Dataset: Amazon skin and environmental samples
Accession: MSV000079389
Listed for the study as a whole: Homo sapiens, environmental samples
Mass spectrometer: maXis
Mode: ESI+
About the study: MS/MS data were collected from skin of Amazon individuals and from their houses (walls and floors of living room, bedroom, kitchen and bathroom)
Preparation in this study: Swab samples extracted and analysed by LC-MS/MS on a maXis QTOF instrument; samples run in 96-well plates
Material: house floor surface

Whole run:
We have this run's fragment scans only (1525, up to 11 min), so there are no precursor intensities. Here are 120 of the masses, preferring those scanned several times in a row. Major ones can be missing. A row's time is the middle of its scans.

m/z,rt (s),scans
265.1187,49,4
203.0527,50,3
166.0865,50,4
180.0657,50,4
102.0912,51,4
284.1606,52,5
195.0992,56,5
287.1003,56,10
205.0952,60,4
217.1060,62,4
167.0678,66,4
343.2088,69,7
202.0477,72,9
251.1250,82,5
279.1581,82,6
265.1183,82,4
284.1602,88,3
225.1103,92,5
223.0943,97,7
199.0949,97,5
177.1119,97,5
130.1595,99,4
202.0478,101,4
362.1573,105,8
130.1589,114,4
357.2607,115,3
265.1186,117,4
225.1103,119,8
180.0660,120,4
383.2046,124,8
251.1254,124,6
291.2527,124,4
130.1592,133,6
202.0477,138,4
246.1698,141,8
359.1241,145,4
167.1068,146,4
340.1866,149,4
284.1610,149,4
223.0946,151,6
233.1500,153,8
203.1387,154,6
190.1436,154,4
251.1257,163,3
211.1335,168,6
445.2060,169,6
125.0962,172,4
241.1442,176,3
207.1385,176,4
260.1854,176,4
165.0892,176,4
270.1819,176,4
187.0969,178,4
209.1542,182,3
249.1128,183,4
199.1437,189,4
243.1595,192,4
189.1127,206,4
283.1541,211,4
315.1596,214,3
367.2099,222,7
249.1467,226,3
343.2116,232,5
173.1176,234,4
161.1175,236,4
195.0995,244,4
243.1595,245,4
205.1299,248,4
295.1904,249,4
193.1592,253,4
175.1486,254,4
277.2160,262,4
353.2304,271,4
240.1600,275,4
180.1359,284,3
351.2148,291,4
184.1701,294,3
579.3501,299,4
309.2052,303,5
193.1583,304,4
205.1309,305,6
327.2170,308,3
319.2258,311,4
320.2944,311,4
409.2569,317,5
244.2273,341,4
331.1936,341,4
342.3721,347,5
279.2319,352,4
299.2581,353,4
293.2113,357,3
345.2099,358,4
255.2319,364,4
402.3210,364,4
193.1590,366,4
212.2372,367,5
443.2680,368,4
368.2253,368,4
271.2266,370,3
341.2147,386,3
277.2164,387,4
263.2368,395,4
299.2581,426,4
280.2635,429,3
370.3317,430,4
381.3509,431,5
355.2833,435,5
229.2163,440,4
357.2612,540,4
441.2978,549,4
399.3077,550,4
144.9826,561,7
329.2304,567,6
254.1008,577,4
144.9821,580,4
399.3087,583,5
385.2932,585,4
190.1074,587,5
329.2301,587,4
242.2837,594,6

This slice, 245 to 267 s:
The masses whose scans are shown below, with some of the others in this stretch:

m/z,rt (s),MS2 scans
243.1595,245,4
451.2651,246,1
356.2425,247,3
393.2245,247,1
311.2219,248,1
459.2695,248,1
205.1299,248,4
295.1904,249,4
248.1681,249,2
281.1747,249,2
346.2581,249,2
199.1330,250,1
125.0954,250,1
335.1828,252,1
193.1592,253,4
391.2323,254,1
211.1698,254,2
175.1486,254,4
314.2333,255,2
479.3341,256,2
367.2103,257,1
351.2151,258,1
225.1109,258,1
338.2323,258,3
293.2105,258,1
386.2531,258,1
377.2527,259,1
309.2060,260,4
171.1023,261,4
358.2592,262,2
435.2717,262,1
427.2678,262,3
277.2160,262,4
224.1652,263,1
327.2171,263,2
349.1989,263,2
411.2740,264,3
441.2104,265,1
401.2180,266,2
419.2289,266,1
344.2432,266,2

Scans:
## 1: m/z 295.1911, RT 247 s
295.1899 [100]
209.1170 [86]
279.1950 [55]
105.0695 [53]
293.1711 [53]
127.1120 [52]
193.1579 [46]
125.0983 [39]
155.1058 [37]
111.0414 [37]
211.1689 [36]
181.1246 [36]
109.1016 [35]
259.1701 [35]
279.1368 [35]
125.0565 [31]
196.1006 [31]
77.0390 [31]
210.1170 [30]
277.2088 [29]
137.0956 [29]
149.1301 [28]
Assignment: Ion formula C17H27O4+; adduct and structure open.

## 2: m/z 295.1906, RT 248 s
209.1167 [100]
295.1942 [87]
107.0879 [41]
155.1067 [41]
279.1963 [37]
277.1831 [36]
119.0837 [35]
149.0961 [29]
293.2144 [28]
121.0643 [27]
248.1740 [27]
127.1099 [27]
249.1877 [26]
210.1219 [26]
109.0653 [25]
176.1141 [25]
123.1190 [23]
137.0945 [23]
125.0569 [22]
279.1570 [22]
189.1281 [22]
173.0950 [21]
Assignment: Fragments with one fitting formula: 109.0653 C7H9O+. No formula scored well. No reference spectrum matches.

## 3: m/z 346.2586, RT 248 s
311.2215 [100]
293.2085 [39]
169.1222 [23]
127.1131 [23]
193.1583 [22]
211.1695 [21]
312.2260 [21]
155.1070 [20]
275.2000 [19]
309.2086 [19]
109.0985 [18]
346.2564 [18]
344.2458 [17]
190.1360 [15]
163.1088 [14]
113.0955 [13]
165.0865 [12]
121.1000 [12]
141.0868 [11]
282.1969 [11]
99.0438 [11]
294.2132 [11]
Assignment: Tentative composition C18H36NO5+.
Peaks:
  99.0438: C5H7O2+
  113.0955: C7H13O+
  155.1070: C9H15O2+
  169.1222: C10H17O2+
  190.1360: C13H18O+•
  211.1695: C13H23O2+
  275.2000: C18H27O2+
  311.2215: C18H31O4+ (H2O + NH3 lost)
  346.2564: precursor

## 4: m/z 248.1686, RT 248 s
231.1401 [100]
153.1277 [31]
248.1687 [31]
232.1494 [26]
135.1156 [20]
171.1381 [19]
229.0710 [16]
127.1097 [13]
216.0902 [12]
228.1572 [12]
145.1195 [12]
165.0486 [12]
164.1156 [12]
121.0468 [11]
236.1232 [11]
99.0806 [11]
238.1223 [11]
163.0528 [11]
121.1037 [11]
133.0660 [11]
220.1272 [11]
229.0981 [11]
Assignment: Tentative composition C12H26NO2S+.

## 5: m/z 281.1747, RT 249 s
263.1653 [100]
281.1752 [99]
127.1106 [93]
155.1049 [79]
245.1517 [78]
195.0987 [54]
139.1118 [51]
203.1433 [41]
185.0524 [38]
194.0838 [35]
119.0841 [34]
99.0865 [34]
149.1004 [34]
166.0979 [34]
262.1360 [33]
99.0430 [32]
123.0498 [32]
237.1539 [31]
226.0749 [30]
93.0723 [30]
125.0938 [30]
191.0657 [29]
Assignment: Ion formula C16H25O4+; adduct and structure open.

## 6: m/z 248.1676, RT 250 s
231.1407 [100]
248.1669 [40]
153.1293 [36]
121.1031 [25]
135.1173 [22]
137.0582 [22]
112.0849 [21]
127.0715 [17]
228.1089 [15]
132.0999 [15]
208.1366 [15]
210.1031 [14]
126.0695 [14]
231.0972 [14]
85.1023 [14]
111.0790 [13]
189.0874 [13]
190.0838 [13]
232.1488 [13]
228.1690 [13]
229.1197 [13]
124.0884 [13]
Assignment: Neutral losses: NH3 to 231.1407. No formula scored well. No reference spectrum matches.

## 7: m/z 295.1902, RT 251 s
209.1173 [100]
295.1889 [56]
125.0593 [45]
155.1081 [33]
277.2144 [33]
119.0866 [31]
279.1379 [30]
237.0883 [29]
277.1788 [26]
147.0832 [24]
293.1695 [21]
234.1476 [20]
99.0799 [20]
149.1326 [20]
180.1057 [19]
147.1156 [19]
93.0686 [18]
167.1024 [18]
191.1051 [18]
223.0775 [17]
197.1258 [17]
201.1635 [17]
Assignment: Tentative composition C17H27O4+.

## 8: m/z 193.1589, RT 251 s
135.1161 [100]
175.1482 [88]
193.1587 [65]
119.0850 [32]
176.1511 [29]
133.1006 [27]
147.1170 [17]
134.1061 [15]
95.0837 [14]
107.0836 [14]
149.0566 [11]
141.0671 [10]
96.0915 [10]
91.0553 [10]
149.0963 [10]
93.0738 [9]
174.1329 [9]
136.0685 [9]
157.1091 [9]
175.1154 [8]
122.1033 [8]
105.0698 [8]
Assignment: Ion formula C13H21O+; adduct and structure open.
Peaks:
  91.0553: C7H7+
  105.0698: C8H9+ (C5H12O lost)
  119.0850: C9H11+ (C4H10O lost)
  133.1006: C10H13+ (C3H8O lost)
  135.1161: C10H15+ (C3H6O lost)
  147.1170: C11H15+ (C2H6O lost)
  149.0963: C10H13O+ (C3H8 lost)
  175.1482: C13H19+ (H2O lost)
  193.1587: precursor
Chance of each structure for C13H20O [M+H]+:
  0.12 Ionone, CC(=O)C=CC1C(C)=CCCC1(C)C
  0.12 beta-ionone, CC(=O)C=CC1=C(C)CCCC1(C)C
  0.07 pseudoionone, CC(=O)C=CC=C(C)CCC=C(C)C
  0.06 Cycloionone, CC1=CC=C2C(C)(C)CCCC2(C)O1
  0.04 CC(=O)CCC1=C(C)C=CCC1(C)C
  0.59 not listed

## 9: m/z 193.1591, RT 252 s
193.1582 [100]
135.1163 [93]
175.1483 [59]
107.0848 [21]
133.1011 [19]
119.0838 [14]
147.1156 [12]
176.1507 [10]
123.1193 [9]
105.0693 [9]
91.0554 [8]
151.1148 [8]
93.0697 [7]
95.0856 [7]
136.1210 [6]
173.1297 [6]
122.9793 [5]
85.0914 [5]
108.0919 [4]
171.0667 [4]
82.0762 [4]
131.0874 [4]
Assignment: Ion formula C13H21O+; adduct and structure open. A better scan would help confirm this.
Peaks:
  93.0697: C7H9+
  95.0856: C7H11+ (C6H10O lost)
  105.0693: C8H9+ (C5H12O lost)
  107.0848: C8H11+ (C5H10O lost)
  133.1011: C10H13+ (C3H8O lost)
  135.1163: C10H15+ (C3H6O lost)
  175.1483: C13H19+ (H2O lost)
  193.1582: precursor
Chance of each structure for C13H20O [M+H]+:
  0.21 Ionone, CC(=O)C=CC1C(C)=CCCC1(C)C
  0.13 beta-ionone, CC(=O)C=CC1=C(C)CCCC1(C)C
  0.07 pseudoionone, CC(=O)C=CC=C(C)CCC=C(C)C
  0.05 Cycloionone, CC1=CC=C2C(C)(C)CCCC2(C)O1
  0.04 CC(=O)CCC1=C(C)C=CCC1(C)C
  0.50 not listed

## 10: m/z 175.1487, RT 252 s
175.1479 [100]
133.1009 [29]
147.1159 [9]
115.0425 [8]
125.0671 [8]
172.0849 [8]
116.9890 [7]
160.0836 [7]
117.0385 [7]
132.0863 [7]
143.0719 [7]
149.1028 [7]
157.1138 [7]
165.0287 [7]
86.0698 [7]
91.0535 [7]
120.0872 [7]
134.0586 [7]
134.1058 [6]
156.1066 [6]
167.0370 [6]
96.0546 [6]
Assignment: Tentative composition C13H19+.

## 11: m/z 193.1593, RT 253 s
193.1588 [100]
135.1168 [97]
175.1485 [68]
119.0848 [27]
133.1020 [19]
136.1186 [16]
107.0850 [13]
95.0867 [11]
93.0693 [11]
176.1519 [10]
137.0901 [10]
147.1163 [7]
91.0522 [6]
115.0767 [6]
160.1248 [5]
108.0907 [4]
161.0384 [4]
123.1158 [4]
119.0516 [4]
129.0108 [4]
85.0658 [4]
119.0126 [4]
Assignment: Likely formula C13H20O ([M+H]+, ion C13H21O+).
Peaks:
  85.0658: C5H9O+
  93.0693: C7H9+
  107.0850: C8H11+ (C5H10O lost)
  119.0848: C9H11+ (C4H10O lost)
  123.1158: C9H15+ (C4H6O lost)
  133.1020: C10H13+ (C3H8O lost)
  135.1168: C10H15+ (C3H6O lost)
  147.1163: C11H15+ (C2H6O lost)
  175.1485: C13H19+ (H2O lost)
  193.1588: precursor
Chance of each structure for C13H20O [M+H]+:
  0.09 Ionone, CC(=O)C=CC1C(C)=CCCC1(C)C
  0.05 1-(3-methyl-6-prop-1-en-2-ylcyclohex-2-en-1-yl)propan-2-one, C=C(C)C1CCC(C)=CC1CC(C)=O
  0.04 pseudoionone, CC(=O)C=CC=C(C)CCC=C(C)C
  0.82 not listed

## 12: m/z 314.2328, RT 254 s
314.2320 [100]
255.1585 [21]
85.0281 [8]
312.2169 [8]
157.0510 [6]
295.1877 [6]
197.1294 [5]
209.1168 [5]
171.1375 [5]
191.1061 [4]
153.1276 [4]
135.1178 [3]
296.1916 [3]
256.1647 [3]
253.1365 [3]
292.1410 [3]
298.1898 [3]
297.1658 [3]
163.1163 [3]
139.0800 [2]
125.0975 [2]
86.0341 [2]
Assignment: Tentative composition C17H32NO4+.

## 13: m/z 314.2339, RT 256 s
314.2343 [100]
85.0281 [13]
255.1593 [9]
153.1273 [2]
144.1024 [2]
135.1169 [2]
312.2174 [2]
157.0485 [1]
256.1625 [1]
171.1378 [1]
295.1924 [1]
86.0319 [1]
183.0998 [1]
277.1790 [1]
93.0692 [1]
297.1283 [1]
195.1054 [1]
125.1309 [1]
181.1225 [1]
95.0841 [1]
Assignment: Lipid: CAR 10:1 (C17H31NO4, [M+H]+).
Peaks:
  85.0281: C4H5O2+
  93.0692: C7H9+
  135.1169: C10H15+
  144.1024: C7H14NO2+
  153.1273: C10H17O+
  157.0485: C7H9O4+
  171.1378: C10H19O2+
  181.1225: C11H17O2+
  255.1593: C14H23O4+ (C3H9N lost)
  314.2343: precursor

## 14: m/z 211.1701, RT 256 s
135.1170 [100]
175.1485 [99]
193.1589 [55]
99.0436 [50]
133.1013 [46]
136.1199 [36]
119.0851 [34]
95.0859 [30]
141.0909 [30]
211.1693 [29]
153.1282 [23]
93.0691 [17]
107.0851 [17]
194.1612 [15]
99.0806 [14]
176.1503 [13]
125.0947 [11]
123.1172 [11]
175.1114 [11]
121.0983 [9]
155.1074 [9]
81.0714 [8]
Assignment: Likely formula C13H22O2 ([M+H]+, ion C13H23O2+).
Peaks:
  93.0691: C7H9+
  95.0859: C7H11+
  99.0436: C5H7O2+
  99.0806: C6H11O+
  107.0851: C8H11+
  123.1172: C9H15+ (C4H8O2 lost)
  133.1013: C10H13+
  135.1170: C10H15+ (C3H8O2 lost)
  141.0909: C8H13O2+ (C5H10 lost)
  153.1282: C10H17O+ (C3H6O lost)
  155.1074: C9H15O2+ (C4H8 lost)
  175.1485: C13H19+ (2 H2O lost)
  193.1589: C13H21O+ (H2O lost)
  211.1693: precursor

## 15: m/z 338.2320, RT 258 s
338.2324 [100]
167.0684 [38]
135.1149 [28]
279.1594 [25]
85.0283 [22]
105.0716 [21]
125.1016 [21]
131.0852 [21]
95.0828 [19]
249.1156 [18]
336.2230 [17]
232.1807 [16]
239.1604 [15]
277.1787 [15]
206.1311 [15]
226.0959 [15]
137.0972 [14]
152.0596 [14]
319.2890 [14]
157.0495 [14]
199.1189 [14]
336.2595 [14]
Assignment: Tentative composition C19H32NO4+. A better scan would help confirm this.

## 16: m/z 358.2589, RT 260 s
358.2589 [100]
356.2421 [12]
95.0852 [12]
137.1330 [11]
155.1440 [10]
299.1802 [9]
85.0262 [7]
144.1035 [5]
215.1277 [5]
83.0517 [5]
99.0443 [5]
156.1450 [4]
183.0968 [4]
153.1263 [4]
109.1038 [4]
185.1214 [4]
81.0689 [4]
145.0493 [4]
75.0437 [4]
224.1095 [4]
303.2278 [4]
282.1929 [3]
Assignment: Tentative composition C19H36NO5+.

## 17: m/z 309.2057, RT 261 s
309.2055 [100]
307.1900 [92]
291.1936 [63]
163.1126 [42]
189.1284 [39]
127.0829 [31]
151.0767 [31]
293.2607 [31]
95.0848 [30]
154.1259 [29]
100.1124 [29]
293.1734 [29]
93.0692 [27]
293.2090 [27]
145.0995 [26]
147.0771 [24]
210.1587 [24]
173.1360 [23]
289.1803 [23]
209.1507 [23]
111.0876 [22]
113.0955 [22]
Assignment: Ion formula C18H29O4+; adduct and structure open.

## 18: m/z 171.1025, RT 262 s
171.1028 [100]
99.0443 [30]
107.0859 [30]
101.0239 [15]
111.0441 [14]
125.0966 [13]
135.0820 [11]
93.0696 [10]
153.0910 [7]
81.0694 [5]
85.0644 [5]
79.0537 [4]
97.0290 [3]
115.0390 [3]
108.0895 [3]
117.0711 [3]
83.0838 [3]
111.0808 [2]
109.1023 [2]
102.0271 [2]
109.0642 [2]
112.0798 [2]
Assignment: Ion formula C9H15O3+; adduct and structure open.
Peaks:
  79.0537: C6H7+ (C3H8O3 lost)
  81.0694: C6H9+ (C3H6O3 lost)
  85.0644: C5H9O+ (C4H6O2 lost)
  93.0696: C7H9+ (C2H6O3 lost)
  97.0290: C5H5O2+ (C4H10O lost)
  99.0443: C5H7O2+ (C4H8O lost)
  101.0239: C4H5O3+ (C5H10 lost)
  107.0859: C8H11+ (CH2O2 + H2O lost)
  109.0642: C7H9O+ (C2H6O2 lost)
  109.1023: C8H13+ (CH2O3 lost)
  111.0441: C6H7O2+ (C3H8O lost)
  111.0808: C7H11O+ (C2H4O2 lost)
  115.0390: C5H7O3+ (C4H8 lost)
  125.0966: C8H13O+ (CH2O2 lost)
  153.0910: C9H13O2+ (H2O lost)
  171.1028: precursor

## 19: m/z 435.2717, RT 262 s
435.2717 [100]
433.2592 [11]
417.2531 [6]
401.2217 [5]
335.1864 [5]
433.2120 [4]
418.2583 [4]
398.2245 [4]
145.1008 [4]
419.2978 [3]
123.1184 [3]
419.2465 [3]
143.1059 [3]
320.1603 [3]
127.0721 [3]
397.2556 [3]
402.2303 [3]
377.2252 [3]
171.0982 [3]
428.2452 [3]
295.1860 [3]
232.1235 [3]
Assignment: Fragments with one fitting formula: 145.1008 C11H13+. No formula scored well. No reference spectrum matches.

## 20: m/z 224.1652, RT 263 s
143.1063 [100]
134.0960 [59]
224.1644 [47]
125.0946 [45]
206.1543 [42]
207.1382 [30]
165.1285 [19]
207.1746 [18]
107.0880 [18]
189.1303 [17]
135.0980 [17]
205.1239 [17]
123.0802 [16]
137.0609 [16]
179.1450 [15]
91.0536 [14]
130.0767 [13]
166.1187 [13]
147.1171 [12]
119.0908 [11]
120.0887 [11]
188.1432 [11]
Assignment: Ion formula C13H22NO2+; adduct and structure open.
Peaks:
  91.0536: C7H7+
  123.0802: C8H11O+
  130.0767: C10H10+•
  134.0960: C9H12N+ (C4H10O2 lost)
  143.1063: C8H15O2+ (C5H7N lost)
  147.1171: C11H15+ (C2H7NO2 lost)
  188.1432: C13H18N+ (2 H2O lost)
  206.1543: C13H20NO+ (H2O lost)
  207.1382: C13H19O2+ (NH3 lost)
  224.1644: precursor

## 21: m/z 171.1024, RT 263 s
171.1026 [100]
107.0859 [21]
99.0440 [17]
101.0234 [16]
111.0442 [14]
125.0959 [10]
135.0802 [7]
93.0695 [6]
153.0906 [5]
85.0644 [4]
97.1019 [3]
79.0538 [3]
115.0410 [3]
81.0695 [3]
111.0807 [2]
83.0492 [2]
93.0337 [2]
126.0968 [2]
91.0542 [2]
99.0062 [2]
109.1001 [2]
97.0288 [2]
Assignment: Ion formula C9H15O3+; adduct and structure open.
Peaks:
  79.0538: C6H7+ (C3H8O3 lost)
  81.0695: C6H9+ (C3H6O3 lost)
  83.0492: C5H7O+ (C4H8O2 lost)
  85.0644: C5H9O+ (C4H6O2 lost)
  91.0542: C7H7+
  93.0337: C6H5O+
  93.0695: C7H9+ (C2H6O3 lost)
  97.0288: C5H5O2+ (C4H10O lost)
  97.1019: C7H13+ (C2H2O3 lost)
  99.0440: C5H7O2+ (C4H8O lost)
  101.0234: C4H5O3+ (C5H10 lost)
  107.0859: C8H11+ (CH2O2 + H2O lost)
  109.1001: C8H13+ (CH2O3 lost)
  111.0442: C6H7O2+ (C3H8O lost)
  111.0807: C7H11O+ (C2H4O2 lost)
  125.0959: C8H13O+ (CH2O2 lost)
  135.0802: C9H11O+ (2 H2O lost)
  153.0906: C9H13O2+ (H2O lost)
  171.1026: precursor

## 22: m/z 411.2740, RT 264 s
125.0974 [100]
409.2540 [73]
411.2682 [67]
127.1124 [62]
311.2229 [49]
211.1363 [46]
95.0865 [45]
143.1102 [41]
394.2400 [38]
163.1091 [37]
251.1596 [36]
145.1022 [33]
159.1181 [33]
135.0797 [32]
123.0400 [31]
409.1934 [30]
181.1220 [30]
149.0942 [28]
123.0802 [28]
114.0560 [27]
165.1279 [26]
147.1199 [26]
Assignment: Fragments with one fitting formula: 165.1279 C11H17O+, 145.1022 C11H13+, 127.1124 C8H15O+, 114.0560 C5H8NO2+, 95.0865 C7H11+. No formula scored well. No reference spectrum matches.

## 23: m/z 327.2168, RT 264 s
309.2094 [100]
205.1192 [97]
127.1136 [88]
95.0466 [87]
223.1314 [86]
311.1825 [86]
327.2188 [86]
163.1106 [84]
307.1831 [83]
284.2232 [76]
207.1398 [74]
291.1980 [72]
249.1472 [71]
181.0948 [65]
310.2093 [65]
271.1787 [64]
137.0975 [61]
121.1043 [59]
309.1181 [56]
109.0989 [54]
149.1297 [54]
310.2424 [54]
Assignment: Tentative composition C18H31O5+. A better scan would help confirm this. Much of the strong signal is not assigned to this ion.

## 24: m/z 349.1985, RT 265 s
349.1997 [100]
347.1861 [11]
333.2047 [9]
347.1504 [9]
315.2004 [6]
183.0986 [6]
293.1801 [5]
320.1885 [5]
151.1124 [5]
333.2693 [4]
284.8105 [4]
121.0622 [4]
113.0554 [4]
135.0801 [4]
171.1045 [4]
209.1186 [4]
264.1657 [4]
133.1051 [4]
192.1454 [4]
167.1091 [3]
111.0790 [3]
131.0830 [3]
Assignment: Tentative composition C18H30NaO5+. A better scan would help confirm this.

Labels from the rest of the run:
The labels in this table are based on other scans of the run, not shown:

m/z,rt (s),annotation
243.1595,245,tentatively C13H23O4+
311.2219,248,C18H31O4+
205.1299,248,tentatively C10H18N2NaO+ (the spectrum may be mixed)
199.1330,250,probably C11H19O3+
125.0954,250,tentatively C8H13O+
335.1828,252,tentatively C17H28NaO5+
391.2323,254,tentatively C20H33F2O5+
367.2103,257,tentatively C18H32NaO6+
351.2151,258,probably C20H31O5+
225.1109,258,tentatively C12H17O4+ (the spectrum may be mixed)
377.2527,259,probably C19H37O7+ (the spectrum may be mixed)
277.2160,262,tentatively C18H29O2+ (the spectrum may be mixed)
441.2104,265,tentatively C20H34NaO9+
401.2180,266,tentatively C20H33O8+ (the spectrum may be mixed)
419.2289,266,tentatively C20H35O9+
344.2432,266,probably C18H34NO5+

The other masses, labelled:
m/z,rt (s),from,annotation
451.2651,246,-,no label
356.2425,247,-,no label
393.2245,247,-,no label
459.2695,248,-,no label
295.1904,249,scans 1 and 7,probably C17H27O4+
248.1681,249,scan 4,tentatively C12H26NO2S+
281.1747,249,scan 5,probably C16H25O4+
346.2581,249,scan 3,tentatively C18H36NO5+
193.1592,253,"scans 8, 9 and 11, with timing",probably [M+H-H2O]+ of the molecule that gives 211.1698 (C13H22O2)
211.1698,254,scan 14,probably C13H22O2 [M+H]+
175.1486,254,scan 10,tentatively C13H19+
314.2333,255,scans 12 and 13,"CAR 10:1, C17H31NO4 [M+H]+"
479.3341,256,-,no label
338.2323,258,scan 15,tentatively C19H32NO4+
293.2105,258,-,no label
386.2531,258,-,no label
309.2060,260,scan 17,probably C18H29O4+
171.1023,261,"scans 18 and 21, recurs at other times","C9H15O3+ (perhaps background, or a peak's tail)"
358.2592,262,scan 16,tentatively C19H36NO5+
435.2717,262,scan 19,no label
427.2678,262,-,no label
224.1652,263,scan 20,C13H22NO2+
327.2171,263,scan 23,tentatively C18H31O5+ (the spectrum may be mixed)
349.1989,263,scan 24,tentatively C18H30NaO5+
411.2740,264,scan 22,no label

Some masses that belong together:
- At 254 s, 2 masses probably come from one molecule, C13H22O2: 211.1698 [M+H]+ and 193.1592 [M+H-H2O]+.